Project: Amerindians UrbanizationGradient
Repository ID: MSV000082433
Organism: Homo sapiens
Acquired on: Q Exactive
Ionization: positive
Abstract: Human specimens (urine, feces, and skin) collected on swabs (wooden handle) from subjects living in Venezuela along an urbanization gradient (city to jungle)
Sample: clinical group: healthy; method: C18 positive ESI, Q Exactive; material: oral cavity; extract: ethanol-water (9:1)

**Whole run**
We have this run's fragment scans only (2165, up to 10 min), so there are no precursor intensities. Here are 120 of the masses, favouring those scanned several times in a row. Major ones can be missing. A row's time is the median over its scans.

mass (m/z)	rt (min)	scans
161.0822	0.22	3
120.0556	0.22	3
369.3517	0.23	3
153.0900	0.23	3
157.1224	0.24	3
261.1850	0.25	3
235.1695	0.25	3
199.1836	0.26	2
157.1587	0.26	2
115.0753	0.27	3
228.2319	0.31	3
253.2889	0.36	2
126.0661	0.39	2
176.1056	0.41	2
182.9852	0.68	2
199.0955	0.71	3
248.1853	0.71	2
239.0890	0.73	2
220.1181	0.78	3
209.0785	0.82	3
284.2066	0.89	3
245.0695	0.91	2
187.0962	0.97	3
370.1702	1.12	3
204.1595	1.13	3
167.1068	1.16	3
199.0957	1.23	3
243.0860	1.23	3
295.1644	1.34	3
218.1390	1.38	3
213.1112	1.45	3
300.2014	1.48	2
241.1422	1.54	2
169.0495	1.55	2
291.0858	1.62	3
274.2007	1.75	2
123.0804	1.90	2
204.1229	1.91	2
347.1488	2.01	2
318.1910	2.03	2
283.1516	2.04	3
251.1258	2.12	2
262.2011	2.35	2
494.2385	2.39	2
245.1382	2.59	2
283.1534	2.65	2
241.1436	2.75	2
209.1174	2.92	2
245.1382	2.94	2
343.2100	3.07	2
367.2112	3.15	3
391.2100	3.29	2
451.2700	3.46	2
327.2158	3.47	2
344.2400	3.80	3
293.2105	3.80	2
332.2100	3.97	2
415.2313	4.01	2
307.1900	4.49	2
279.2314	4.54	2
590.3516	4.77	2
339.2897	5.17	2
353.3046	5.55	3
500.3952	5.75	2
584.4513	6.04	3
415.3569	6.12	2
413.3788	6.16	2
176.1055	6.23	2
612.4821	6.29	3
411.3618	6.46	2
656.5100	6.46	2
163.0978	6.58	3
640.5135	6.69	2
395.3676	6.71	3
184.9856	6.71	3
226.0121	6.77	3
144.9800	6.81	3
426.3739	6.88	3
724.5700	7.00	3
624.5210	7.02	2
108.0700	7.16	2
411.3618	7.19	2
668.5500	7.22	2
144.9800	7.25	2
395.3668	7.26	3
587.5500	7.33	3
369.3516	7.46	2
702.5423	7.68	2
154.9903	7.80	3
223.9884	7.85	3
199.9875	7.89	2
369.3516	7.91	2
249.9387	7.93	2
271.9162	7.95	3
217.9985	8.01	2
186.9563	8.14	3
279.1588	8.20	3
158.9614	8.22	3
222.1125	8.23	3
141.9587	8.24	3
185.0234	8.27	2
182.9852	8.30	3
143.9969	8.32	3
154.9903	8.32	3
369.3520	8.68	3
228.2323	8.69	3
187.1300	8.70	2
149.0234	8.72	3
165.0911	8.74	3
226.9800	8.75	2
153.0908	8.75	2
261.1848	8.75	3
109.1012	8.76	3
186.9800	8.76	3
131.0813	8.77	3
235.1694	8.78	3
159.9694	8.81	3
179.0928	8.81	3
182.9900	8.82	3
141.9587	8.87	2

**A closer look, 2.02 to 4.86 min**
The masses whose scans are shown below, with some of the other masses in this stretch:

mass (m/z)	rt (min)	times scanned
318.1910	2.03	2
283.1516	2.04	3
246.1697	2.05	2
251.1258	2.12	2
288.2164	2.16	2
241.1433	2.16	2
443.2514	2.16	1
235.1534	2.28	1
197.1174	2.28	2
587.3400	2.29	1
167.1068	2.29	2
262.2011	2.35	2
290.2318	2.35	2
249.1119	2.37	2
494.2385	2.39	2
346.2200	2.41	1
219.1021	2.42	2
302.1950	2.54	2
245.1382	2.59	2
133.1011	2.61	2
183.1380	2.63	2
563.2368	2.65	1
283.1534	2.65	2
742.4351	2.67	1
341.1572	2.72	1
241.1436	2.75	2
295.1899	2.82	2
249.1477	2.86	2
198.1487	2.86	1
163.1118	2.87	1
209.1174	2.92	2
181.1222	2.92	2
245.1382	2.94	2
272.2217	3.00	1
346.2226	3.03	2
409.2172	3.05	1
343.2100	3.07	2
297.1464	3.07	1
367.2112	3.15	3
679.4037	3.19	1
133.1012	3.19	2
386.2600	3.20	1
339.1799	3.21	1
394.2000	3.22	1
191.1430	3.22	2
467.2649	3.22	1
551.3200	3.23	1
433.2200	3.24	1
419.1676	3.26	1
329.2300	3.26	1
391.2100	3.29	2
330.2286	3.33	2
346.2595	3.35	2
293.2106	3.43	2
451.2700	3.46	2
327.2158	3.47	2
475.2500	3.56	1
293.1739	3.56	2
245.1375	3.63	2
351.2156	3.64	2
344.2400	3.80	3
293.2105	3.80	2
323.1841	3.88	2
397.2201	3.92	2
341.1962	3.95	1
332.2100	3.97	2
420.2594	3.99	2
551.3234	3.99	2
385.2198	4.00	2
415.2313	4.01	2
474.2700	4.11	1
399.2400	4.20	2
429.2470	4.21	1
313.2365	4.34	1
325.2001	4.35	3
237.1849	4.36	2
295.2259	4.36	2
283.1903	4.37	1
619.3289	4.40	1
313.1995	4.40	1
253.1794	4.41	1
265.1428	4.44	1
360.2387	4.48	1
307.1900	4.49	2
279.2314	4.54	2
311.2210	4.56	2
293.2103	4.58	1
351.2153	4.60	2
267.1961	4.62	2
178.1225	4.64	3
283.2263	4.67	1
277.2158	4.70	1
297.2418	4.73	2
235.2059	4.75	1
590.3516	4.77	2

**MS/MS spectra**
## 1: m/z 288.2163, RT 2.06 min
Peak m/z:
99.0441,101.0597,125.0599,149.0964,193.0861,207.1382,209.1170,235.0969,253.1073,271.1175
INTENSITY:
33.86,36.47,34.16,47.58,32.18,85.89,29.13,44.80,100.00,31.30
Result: Ion C15H30NO4+, likely [M+NH4]+ of C15H26O4; structure open. Estimated probability 0.80.
Annotated peaks:
- 207.1382 C13H19O2+
- 149.0964 C10H13O+
- 125.0599 C7H9O2+
- 101.0597 C5H9O2+
- 99.0441 C5H7O2+

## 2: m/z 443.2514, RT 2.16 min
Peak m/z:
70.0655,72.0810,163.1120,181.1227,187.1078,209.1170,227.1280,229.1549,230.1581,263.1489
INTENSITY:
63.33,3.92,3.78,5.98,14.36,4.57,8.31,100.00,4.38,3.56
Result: Ion C20H35N4O7+, likely [M+H]+ of C20H34N4O7; structure open. Estimated probability 0.98.
Annotated peaks:
- 229.1549 C11H21N2O3+
- 227.1280 C12H19O4+
- 209.1170 C12H17O3+
- 187.1078 C8H15N2O3+
- 181.1227 C11H17O2+
- 70.0655 C4H8N+
Structure candidates for C20H34N4O7 [M+H]+, most likely first:
- CC(C)CC(NC(=O)C1CCCN1C(=O)C(NC(=O)C(N)CC(=O)O)C(C)C)C(=O)O (in silico): 7%
- CCC(C)C(NC(=O)C1CCCN1C(=O)C(NC(=O)C(N)CC(=O)O)C(C)C)C(=O)O (in silico): 4%
- not listed: 89%

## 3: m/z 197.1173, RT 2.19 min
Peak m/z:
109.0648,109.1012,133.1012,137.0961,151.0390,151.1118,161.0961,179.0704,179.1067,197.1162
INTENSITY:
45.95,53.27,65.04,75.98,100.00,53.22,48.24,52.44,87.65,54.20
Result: Ion formula C11H17O3+; adduct and structure open. Estimated probability 1.00.
Annotated peaks:
- 197.1162 precursor
- 179.1067 C11H15O2+ (H2O lost)
- 161.0961 C11H13O+ (2 H2O lost)
- 151.1118 C10H15O+ (CH2O2 lost)
- 137.0961 C9H13O+ (C2H4O2 lost)
- 109.1012 C8H13+ (C3H4O3 lost)
- 109.0648 C7H9O+ (C4H8O2 lost)

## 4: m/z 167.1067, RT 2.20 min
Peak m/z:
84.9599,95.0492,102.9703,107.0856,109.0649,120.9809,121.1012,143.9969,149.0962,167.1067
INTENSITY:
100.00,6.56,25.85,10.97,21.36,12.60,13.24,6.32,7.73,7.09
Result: Ion C10H15O2+, likely [M+H]+ of C10H14O2; structure open. Some main peaks are unassigned, so the spectrum may be mixed.

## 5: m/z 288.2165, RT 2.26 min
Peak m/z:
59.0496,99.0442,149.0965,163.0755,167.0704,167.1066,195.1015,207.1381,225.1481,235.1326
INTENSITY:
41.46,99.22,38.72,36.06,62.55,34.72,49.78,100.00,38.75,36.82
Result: Tentative composition C15H30NO4+. A better scan would help confirm this. Estimated probability 0.79.
Annotated peaks:
- 225.1481 C13H21O3+
- 207.1381 C13H19O2+
- 149.0965 C10H13O+
- 99.0442 C5H7O2+
- 59.0496 C3H7O+

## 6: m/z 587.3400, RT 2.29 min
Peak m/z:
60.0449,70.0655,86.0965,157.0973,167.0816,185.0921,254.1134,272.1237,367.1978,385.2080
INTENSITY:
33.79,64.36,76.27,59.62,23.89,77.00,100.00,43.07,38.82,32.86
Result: Ion C26H47N6O9+, likely [M+H]+ of C26H46N6O9; structure open. Estimated probability 0.99. Class: Polypeptides.
Annotated peaks:
- 385.2080 C17H29N4O6+
- 272.1237 C11H18N3O5+
- 254.1134 C11H16N3O4+
- 185.0921 C8H13N2O3+
- 167.0816 C8H11N2O2+
- 157.0973 C7H13N2O2+
- 86.0965 C5H12N+
- 70.0655 C4H8N+
- 60.0449 C2H6NO+

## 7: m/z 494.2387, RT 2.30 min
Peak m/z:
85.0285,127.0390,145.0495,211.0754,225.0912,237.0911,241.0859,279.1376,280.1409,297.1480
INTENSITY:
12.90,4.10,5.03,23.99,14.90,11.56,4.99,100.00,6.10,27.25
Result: Ion C25H36NO9+, likely [M+NH4]+ of C25H32O9; structure open. Some main peaks are unassigned, so the spectrum may be mixed.

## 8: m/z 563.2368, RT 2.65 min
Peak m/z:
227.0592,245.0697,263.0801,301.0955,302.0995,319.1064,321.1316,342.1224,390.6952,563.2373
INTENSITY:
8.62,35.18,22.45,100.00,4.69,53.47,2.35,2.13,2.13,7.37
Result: Level 4: C32H32F2N2O5 | [M+H]+.
Annotated peaks:
- 563.2373 precursor
- 319.1064 C19H15N2O3+
- 301.0955 C16H15NO5+•
- 263.0801 C13H13NO5+•
- 245.0697 C10H12FNO5+•

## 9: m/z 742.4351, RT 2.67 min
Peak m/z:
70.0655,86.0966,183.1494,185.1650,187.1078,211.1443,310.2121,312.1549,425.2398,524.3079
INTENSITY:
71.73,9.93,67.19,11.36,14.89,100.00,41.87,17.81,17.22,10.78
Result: Ion C34H60N7O11+, likely [M+H]+ of C34H59N7O11; structure open. Estimated probability 1.00. Class: Carboxylic acids and derivatives.
Annotated peaks:
- 312.1549 C14H22N3O5+
- 310.2121 C16H28N3O3+
- 211.1443 C11H19N2O2+
- 187.1078 C8H15N2O3+
- 185.1650 C10H21N2O+
- 183.1494 C10H19N2O+
- 86.0966 C5H12N+
- 70.0655 C4H8N+

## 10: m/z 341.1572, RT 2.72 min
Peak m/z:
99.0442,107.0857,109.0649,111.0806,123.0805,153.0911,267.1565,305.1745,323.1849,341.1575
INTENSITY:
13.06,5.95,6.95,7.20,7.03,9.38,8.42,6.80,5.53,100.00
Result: Ion C15H26NaO7+, likely [M+Na]+ of C15H26O7; structure open. This ion alone may not settle the call. Estimated probability 0.91.
Annotated peaks:
- 341.1575 precursor
- 267.1565 C13H24NaO4+ (C2H2O3 lost)
- 153.0911 C9H13O2+
- 111.0806 C7H11O+
- 109.0649 C7H9O+
- 107.0857 C8H11+
- 99.0442 C5H7O2+

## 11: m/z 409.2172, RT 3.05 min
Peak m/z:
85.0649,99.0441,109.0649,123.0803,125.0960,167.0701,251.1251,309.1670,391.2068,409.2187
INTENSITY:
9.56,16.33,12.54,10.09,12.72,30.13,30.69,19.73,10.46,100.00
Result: Ion C20H34NaO7+, likely [M+Na]+ of C20H34O7; structure open. Estimated probability 0.91.
Annotated peaks:
- 409.2187 precursor
- 309.1670 C15H26NaO5+
- 251.1251 C12H20NaO4+
- 167.0701 C9H11O3+
- 109.0649 C7H9O+
- 99.0441 C5H7O2+
- 85.0649 C5H9O+
Structure candidates for C20H34O7 [M+Na]+, most likely first:
- oleandolide, CC1CC2(CO2)C(=O)C(C)C(O)C(C)C(C)OC(=O)C(C)C(O)C(C)C1O: 12%
- CCC1OC(=O)C(C)C(O)C(C)C(O)C(C)=CC(C)C(=O)CC(O)C1(C)O: 3%
- not listed: 85%

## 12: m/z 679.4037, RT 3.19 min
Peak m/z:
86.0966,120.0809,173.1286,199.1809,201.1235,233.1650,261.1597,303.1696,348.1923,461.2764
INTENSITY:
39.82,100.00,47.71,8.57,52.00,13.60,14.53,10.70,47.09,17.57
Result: Ion C33H55N6O9+, likely [M+H]+ of C33H54N6O9; structure open. Estimated probability 0.99. Class: Polypeptides.
Annotated peaks:
- 348.1923 C18H26N3O4+
- 303.1696 C17H23N2O3+
- 261.1597 C15H21N2O2+
- 233.1650 C14H21N2O+
- 201.1235 C9H17N2O3+
- 199.1809 C11H23N2O+
- 173.1286 C8H17N2O2+
- 120.0809 C8H10N+
- 86.0966 C5H12N+

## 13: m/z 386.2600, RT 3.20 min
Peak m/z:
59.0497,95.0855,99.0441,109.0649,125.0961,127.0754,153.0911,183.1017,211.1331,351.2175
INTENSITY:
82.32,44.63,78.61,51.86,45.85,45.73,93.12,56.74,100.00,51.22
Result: By mass alone: 127.0754 C7H11O2+, 109.0649 C7H9O+, 99.0441 C5H7O2+, 95.0855 C7H11+, 59.0497 C3H7O+.

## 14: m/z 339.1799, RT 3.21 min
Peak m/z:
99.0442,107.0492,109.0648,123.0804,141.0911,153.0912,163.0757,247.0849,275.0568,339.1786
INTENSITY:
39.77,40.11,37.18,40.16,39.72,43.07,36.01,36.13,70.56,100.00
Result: Ion C18H27O6+, likely [M+H]+ of C18H26O6; structure open. Estimated probability 0.86.
Annotated peaks:
- 339.1786 precursor
- 163.0757 C10H11O2+
- 153.0912 C9H13O2+
- 141.0911 C8H13O2+
- 109.0648 C7H9O+
- 107.0492 C7H7O+
- 99.0442 C5H7O2+

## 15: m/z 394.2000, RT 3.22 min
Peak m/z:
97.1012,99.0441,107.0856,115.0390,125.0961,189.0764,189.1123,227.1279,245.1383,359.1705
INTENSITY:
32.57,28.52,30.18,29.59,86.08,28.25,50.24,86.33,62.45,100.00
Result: By mass alone: 115.0390 C5H7O3+, 107.0856 C8H11+, 99.0441 C5H7O2+, 97.1012 C7H13+.

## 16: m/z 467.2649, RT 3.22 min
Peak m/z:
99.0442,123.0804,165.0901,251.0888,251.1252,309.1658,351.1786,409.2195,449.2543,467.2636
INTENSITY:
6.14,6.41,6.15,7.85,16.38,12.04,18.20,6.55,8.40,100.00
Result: Losses from the precursor: H2O to 449.2543. By mass alone: 99.0442 C5H7O2+.

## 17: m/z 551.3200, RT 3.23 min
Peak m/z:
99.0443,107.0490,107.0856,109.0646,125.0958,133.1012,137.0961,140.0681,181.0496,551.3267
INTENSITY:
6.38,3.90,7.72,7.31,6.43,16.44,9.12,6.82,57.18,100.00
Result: By mass alone: 137.0961 C9H13O+, 107.0856 C8H11+, 107.0490 C7H7O+, 99.0443 C5H7O2+.

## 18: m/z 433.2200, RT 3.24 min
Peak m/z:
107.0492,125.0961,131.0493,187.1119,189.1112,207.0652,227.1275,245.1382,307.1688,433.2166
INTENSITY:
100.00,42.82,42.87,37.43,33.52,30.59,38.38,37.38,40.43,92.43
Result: By mass alone: 107.0492 C7H7O+. Candidate ion formulas, none certain: C22H34NaO7+ 0.19; C24H33O7+ 0.14.

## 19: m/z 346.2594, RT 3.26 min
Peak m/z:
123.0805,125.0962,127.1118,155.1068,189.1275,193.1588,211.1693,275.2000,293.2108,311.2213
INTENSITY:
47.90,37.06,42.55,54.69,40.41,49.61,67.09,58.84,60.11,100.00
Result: Tentative composition C18H36NO5+. A better scan would help confirm this. Estimated probability 0.81.
Annotated peaks:
- 311.2213 C18H31O4+ (H2O + NH3 lost)
- 293.2108 C18H29O3+ (2 H2O + NH3 lost)
- 275.2000 C18H27O2+
- 211.1693 C13H23O2+
- 189.1275 C13H17O+
- 155.1068 C9H15O2+
- 127.1118 C8H15O+

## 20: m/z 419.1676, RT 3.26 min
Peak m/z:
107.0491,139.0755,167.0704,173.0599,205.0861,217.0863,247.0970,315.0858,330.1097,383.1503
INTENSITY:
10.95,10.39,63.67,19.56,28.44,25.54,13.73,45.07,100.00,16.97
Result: Tentatively syringaresinol, COc1cc(C2OCC3C(c4cc(OC)c(O)c(OC)c4)OCC23)cc(OC)c1O (C22H26O8, [M+H]+). Estimated probability 0.58.
Annotated peaks:
- 383.1503 C22H23O6+ (2 H2O lost)
- 330.1097 C18H18O6+•
- 315.0858 C17H15O6+
- 247.0970 C14H15O4+
- 217.0863 C13H13O3+
- 205.0861 C12H13O3+
- 173.0599 C11H9O2+
- 167.0704 C9H11O3+
- 139.0755 C8H11O2+
- 107.0491 C7H7O+
Structure candidates for C22H26O8 [M+H]+, most likely first:
- syringaresinol, COc1cc(C2OCC3C(c4cc(OC)c(O)c(OC)c4)OCC23)cc(OC)c1O: 58%
- COc1cc(O)cc(OC)c1C1OCC2C(c3c(OC)cc(O)cc3OC)OCC12: 3%
- not listed: 39%

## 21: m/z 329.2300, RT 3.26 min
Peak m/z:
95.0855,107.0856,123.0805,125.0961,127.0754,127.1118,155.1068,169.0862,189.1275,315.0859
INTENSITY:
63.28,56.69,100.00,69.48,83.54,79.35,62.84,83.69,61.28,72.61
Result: Ion C18H33O5+, likely [M+H]+ of C18H32O5; structure open. Estimated probability 0.82.
Annotated peaks:
- 169.0862 C9H13O3+
- 155.1068 C9H15O2+
- 127.1118 C8H15O+
- 127.0754 C7H11O2+
- 107.0856 C8H11+
- 95.0855 C7H11+

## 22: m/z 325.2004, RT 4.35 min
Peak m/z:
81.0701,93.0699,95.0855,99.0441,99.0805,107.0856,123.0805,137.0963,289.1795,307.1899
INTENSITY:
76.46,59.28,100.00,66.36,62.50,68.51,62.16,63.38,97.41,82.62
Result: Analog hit: FA 18:2;O3 | [M+H-2H2O]+ | delta +31.9898 | +O2. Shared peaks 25, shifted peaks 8. That gives C18H29O5+. The formula is firmer than the structure.
Annotated peaks:
- 307.1899 C18H27O4+ (H2O lost)
- 289.1795 C18H25O3+ (2 H2O lost)
- 137.0963 C9H13O+
- 107.0856 C8H11+
- 99.0441 C5H7O2+
- 95.0855 C7H11+
- 93.0699 C7H9+
- 81.0701 C6H9+

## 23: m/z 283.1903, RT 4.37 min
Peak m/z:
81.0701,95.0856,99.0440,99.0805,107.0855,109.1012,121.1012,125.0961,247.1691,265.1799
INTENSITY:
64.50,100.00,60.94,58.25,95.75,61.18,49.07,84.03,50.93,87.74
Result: Ion formula C16H27O4+; adduct and structure open. Estimated probability 0.99.
Annotated peaks:
- 265.1799 C16H25O3+ (H2O lost)
- 247.1691 C16H23O2+ (2 H2O lost)
- 109.1012 C8H13+
- 107.0855 C8H11+
- 99.0805 C6H11O+
- 99.0440 C5H7O2+
- 95.0856 C7H11+
- 81.0701 C6H9+

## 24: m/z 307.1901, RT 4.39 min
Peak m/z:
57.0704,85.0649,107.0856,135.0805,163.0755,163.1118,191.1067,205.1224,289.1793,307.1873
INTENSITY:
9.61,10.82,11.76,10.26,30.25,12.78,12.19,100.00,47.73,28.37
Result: Ion formula C18H27O4+; adduct and structure open. Estimated probability 1.00.
Annotated peaks:
- 307.1873 precursor
- 289.1793 C18H25O3+ (H2O lost)
- 205.1224 C13H17O2+
- 191.1067 C12H15O2+
- 163.1118 C11H15O+
- 163.0755 C10H11O2+
- 107.0856 C8H11+
- 85.0649 C5H9O+
- 57.0704 C4H9+

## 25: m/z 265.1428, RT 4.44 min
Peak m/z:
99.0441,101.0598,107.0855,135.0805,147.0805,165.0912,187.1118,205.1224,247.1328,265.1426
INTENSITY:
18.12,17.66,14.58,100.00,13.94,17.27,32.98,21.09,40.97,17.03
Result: Ion formula C15H21O4+; adduct and structure open. Estimated probability 1.00.
Annotated peaks:
- 265.1426 precursor
- 247.1328 C15H19O3+ (H2O lost)
- 205.1224 C13H17O2+ (C2H4O2 lost)
- 187.1118 C13H15O+ (C2H6O3 lost)
- 165.0912 C10H13O2+
- 147.0805 C10H11O+
- 107.0855 C8H11+
- 101.0598 C5H9O2+
- 99.0441 C5H7O2+

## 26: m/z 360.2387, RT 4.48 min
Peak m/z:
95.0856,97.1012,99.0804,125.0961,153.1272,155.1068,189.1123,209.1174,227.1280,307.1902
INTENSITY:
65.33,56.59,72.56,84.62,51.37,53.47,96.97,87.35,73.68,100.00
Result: Ion C18H34NO6+, likely [M+NH4]+ of C18H30O6; structure open. Estimated probability 0.98.
Annotated peaks:
- 307.1902 C18H27O4+ (2 H2O + NH3 lost)
- 227.1280 C12H19O4+
- 189.1123 C9H17O4+
- 155.1068 C9H15O2+
- 153.1272 C10H17O+
- 99.0804 C6H11O+
- 97.1012 C7H13+
- 95.0856 C7H11+

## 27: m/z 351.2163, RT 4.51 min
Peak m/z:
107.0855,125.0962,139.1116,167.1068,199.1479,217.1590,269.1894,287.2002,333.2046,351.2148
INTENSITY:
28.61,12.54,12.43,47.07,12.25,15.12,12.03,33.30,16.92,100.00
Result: Ion formula C20H31O5+; adduct and structure open. Estimated probability 0.99.
Annotated peaks:
- 351.2148 precursor
- 287.2002 C19H27O2+ (CH2O2 + H2O lost)
- 269.1894 C19H25O+
- 217.1590 C15H21O+
- 199.1479 C15H19+
- 167.1068 C10H15O2+
- 139.1116 C9H15O+
- 107.0855 C8H11+

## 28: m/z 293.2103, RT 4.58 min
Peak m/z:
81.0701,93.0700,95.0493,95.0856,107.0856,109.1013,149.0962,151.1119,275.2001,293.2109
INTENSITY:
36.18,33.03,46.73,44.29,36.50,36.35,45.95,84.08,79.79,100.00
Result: Ion formula C18H29O3+; adduct and structure open. Estimated probability 1.00.
Annotated peaks:
- 293.2109 precursor
- 275.2001 C18H27O2+ (H2O lost)
- 151.1119 C10H15O+
- 149.0962 C10H13O+
- 109.1013 C8H13+
- 107.0856 C8H11+
- 95.0856 C7H11+
- 95.0493 C6H7O+
- 93.0700 C7H9+
- 81.0701 C6H9+

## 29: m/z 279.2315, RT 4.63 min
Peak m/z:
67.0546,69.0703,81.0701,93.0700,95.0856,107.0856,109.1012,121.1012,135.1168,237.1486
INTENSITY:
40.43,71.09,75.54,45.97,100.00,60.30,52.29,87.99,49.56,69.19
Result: Ion formula C18H31O2+; adduct and structure open. Estimated probability 1.00.
Annotated peaks:
- 135.1168 C10H15+
- 109.1012 C8H13+
- 107.0856 C8H11+
- 95.0856 C7H11+
- 93.0700 C7H9+
- 81.0701 C6H9+
- 69.0703 C5H9+
- 67.0546 C5H7+

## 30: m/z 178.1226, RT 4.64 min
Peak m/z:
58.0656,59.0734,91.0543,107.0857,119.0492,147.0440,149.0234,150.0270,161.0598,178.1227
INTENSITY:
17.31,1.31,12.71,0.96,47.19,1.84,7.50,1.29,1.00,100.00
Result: Ion formula C11H16NO+; adduct and structure open. Estimated probability 1.00.
Annotated peaks:
- 178.1227 precursor
- 119.0492 C8H7O+ (C3H9N lost)
- 91.0543 C7H7+ (C4H9NO lost)
- 58.0656 C3H8N+
Structure candidates for C11H16NO [M]+, most likely first:
- (3-formylphenyl)methyl-trimethylazanium, C[N+](C)(C)Cc1cccc(C=O)c1: 30%
- (2-formylphenyl)methyl-trimethylazanium, C[N+](C)(C)Cc1ccccc1C=O: 27%
- trimethyl(phenacyl)azanium, C[N+](C)(C)CC(=O)c1ccccc1: 16%
- (4-formylphenyl)methyl-trimethylazanium, C[N+](C)(C)Cc1ccc(C=O)cc1: 4%
- not listed: 23%

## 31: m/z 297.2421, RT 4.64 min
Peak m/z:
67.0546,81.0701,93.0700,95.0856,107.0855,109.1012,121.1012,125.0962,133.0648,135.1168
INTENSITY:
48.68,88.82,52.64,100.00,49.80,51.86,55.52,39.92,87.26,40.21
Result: Ion formula C18H33O3+; adduct and structure open. Estimated probability 1.00.
Annotated peaks:
- 135.1168 C10H15+
- 133.0648 C9H9O+
- 109.1012 C8H13+
- 107.0855 C8H11+
- 95.0856 C7H11+
- 93.0700 C7H9+
- 81.0701 C6H9+
- 67.0546 C5H7+

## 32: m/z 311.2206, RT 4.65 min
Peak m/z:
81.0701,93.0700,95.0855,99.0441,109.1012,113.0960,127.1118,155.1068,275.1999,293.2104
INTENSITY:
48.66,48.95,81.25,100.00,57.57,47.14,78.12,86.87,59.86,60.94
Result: Ion formula C18H31O4+; adduct and structure open. Estimated probability 1.00.
Annotated peaks:
- 293.2104 C18H29O3+ (H2O lost)
- 275.1999 C18H27O2+ (2 H2O lost)
- 155.1068 C9H15O2+
- 127.1118 C8H15O+
- 113.0960 C7H13O+
- 109.1012 C8H13+
- 99.0441 C5H7O2+
- 95.0855 C7H11+
- 93.0700 C7H9+
- 81.0701 C6H9+

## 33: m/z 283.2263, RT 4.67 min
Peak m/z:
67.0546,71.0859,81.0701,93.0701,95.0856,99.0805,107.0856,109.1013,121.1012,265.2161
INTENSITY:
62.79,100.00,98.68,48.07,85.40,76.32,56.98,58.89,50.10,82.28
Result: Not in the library, but it fragments like FA 18:2;O offset by -14.0157 = -CH2. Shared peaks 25, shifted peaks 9. That gives C17H30O3 ([M+H]+). Treat the relationship as a lead only.
Annotated peaks:
- 265.2161 C17H29O2+ (H2O lost)
- 109.1013 C8H13+
- 107.0856 C8H11+
- 99.0805 C6H11O+
- 95.0856 C7H11+
- 93.0701 C7H9+
- 81.0701 C6H9+
- 71.0859 C5H11+
- 67.0546 C5H7+

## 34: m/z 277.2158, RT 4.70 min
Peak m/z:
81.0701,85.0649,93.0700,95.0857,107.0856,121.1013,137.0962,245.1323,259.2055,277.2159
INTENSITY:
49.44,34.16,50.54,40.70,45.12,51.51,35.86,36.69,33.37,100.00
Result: Ion formula C18H29O2+; adduct and structure open. Estimated probability 1.00.
Annotated peaks:
- 277.2159 precursor
- 259.2055 C18H27O+ (H2O lost)
- 137.0962 C9H13O+
- 107.0856 C8H11+
- 95.0857 C7H11+
- 93.0700 C7H9+
- 85.0649 C5H9O+
- 81.0701 C6H9+

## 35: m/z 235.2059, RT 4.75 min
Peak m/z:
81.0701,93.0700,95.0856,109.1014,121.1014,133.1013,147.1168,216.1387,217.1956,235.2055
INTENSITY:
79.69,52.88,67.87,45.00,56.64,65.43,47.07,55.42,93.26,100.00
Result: Ion formula C16H27O+; adduct and structure open. Estimated probability 0.98.
Annotated peaks:
- 235.2055 precursor
- 217.1956 C16H25+ (H2O lost)
- 147.1168 C11H15+ (C5H12O lost)
- 109.1014 C8H13+
- 95.0856 C7H11+
- 93.0700 C7H9+
- 81.0701 C6H9+

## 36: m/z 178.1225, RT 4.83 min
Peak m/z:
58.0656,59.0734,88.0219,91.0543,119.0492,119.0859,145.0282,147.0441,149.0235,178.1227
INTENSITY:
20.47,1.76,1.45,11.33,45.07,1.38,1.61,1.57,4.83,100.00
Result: Ion formula C11H16NO+; adduct and structure open. Estimated probability 1.00.
Annotated peaks:
- 178.1227 precursor
- 119.0492 C8H7O+ (C3H9N lost)
- 91.0543 C7H7+ (C4H9NO lost)
- 58.0656 C3H8N+
Structure candidates for C11H16NO [M]+, most likely first:
- (3-formylphenyl)methyl-trimethylazanium, C[N+](C)(C)Cc1cccc(C=O)c1: 30%
- (2-formylphenyl)methyl-trimethylazanium, C[N+](C)(C)Cc1ccccc1C=O: 27%
- trimethyl(phenacyl)azanium, C[N+](C)(C)CC(=O)c1ccccc1: 16%
- (4-formylphenyl)methyl-trimethylazanium, C[N+](C)(C)Cc1ccc(C=O)cc1: 4%
- not listed: 23%

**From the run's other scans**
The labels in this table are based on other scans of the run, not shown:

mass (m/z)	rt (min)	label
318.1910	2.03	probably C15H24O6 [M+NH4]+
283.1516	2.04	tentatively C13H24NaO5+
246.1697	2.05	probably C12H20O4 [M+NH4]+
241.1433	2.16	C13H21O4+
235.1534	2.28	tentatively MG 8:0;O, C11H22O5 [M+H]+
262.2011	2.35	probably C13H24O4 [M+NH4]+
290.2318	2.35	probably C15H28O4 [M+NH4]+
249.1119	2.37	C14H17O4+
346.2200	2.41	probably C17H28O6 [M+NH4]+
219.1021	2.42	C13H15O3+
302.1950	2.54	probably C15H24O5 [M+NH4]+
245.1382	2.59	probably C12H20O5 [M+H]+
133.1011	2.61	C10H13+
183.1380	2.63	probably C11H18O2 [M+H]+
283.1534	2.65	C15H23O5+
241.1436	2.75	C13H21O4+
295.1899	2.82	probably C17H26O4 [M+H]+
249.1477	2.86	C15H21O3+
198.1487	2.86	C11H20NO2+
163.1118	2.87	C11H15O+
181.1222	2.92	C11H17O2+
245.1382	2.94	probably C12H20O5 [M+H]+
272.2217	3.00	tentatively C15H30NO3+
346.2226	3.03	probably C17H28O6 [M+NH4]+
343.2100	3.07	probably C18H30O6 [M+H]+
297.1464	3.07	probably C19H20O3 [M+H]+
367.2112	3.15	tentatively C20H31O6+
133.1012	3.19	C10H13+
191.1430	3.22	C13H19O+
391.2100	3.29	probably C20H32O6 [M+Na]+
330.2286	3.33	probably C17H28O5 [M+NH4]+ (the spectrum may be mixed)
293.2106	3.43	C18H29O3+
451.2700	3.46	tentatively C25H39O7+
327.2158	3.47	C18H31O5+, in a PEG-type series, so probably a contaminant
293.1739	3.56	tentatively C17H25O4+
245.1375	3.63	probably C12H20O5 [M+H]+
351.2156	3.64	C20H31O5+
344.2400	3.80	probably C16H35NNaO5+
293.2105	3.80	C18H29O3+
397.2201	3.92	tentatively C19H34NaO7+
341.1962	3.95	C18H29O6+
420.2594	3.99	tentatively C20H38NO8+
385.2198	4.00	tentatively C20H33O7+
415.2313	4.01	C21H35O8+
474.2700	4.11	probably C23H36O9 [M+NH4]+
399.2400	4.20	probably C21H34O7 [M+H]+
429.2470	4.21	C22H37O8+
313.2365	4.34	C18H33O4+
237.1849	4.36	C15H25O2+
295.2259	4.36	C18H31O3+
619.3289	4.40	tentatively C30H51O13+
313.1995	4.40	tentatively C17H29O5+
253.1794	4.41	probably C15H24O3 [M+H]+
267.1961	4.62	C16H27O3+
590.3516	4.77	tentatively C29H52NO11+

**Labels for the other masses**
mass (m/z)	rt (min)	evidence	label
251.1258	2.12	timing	probably [M+Na]+ of the molecule that gives 246.1697 (C12H20O4)
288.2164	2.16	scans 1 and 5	probably C15H26O4 [M+NH4]+
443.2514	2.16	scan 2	probably C20H34N4O7 [M+H]+
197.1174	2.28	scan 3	C11H17O3+
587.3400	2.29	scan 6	probably C26H46N6O9 [M+H]+
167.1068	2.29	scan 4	probably C10H14O2 [M+H]+ (the spectrum may be mixed)
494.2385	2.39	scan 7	probably C25H32O9 [M+NH4]+ (the spectrum may be mixed)
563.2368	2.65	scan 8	probably C32H32F2N2O5 [M+H]+
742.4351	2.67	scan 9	probably C34H59N7O11 [M+H]+
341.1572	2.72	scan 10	probably C15H26O7 [M+Na]+
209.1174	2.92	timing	probably [M+H-2H2O]+ of the molecule that gives 245.1382 (C12H20O5)
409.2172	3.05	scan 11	probably C20H34O7 [M+Na]+
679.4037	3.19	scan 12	probably C33H54N6O9 [M+H]+
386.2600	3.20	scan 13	unlabelled
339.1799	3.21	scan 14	probably C18H26O6 [M+H]+
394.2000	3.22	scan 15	unlabelled
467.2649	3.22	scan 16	unlabelled
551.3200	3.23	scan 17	unlabelled
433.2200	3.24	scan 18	unlabelled
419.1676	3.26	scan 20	tentatively syringaresinol, C22H26O8 [M+H]+
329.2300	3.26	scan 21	probably C18H32O5 [M+H]+
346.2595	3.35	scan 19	tentatively C18H36NO5+
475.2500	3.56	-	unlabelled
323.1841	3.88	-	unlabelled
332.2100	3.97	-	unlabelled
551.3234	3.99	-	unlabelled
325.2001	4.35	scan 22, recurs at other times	C18H29O5+ (perhaps background, or a peak's tail)
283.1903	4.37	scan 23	C16H27O4+, in a PEG-type series, so probably a contaminant
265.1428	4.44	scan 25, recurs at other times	C15H21O4+ (perhaps background, or a peak's tail)
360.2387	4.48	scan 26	probably C18H30O6 [M+NH4]+
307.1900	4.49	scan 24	C18H27O4+
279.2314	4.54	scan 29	C18H31O2+
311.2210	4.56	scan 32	C18H31O4+
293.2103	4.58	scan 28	C18H29O3+
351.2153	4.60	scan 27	C20H31O5+
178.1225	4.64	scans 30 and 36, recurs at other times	C11H16NO+ (perhaps background, or a peak's tail)
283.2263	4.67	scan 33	probably C17H30O3 [M+H]+
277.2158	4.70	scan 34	C18H29O2+
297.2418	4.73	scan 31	C18H33O3+
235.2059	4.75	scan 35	C16H27O+

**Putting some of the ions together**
- At 2.05 min, 2 masses probably come from one molecule, C12H20O4: 246.1697 [M+NH4]+ and 251.1258 [M+Na]+.
- At 2.94 min, 2 masses probably come from one molecule, C12H20O5: 245.1382 [M+H]+ and 209.1174 [M+H-2H2O]+.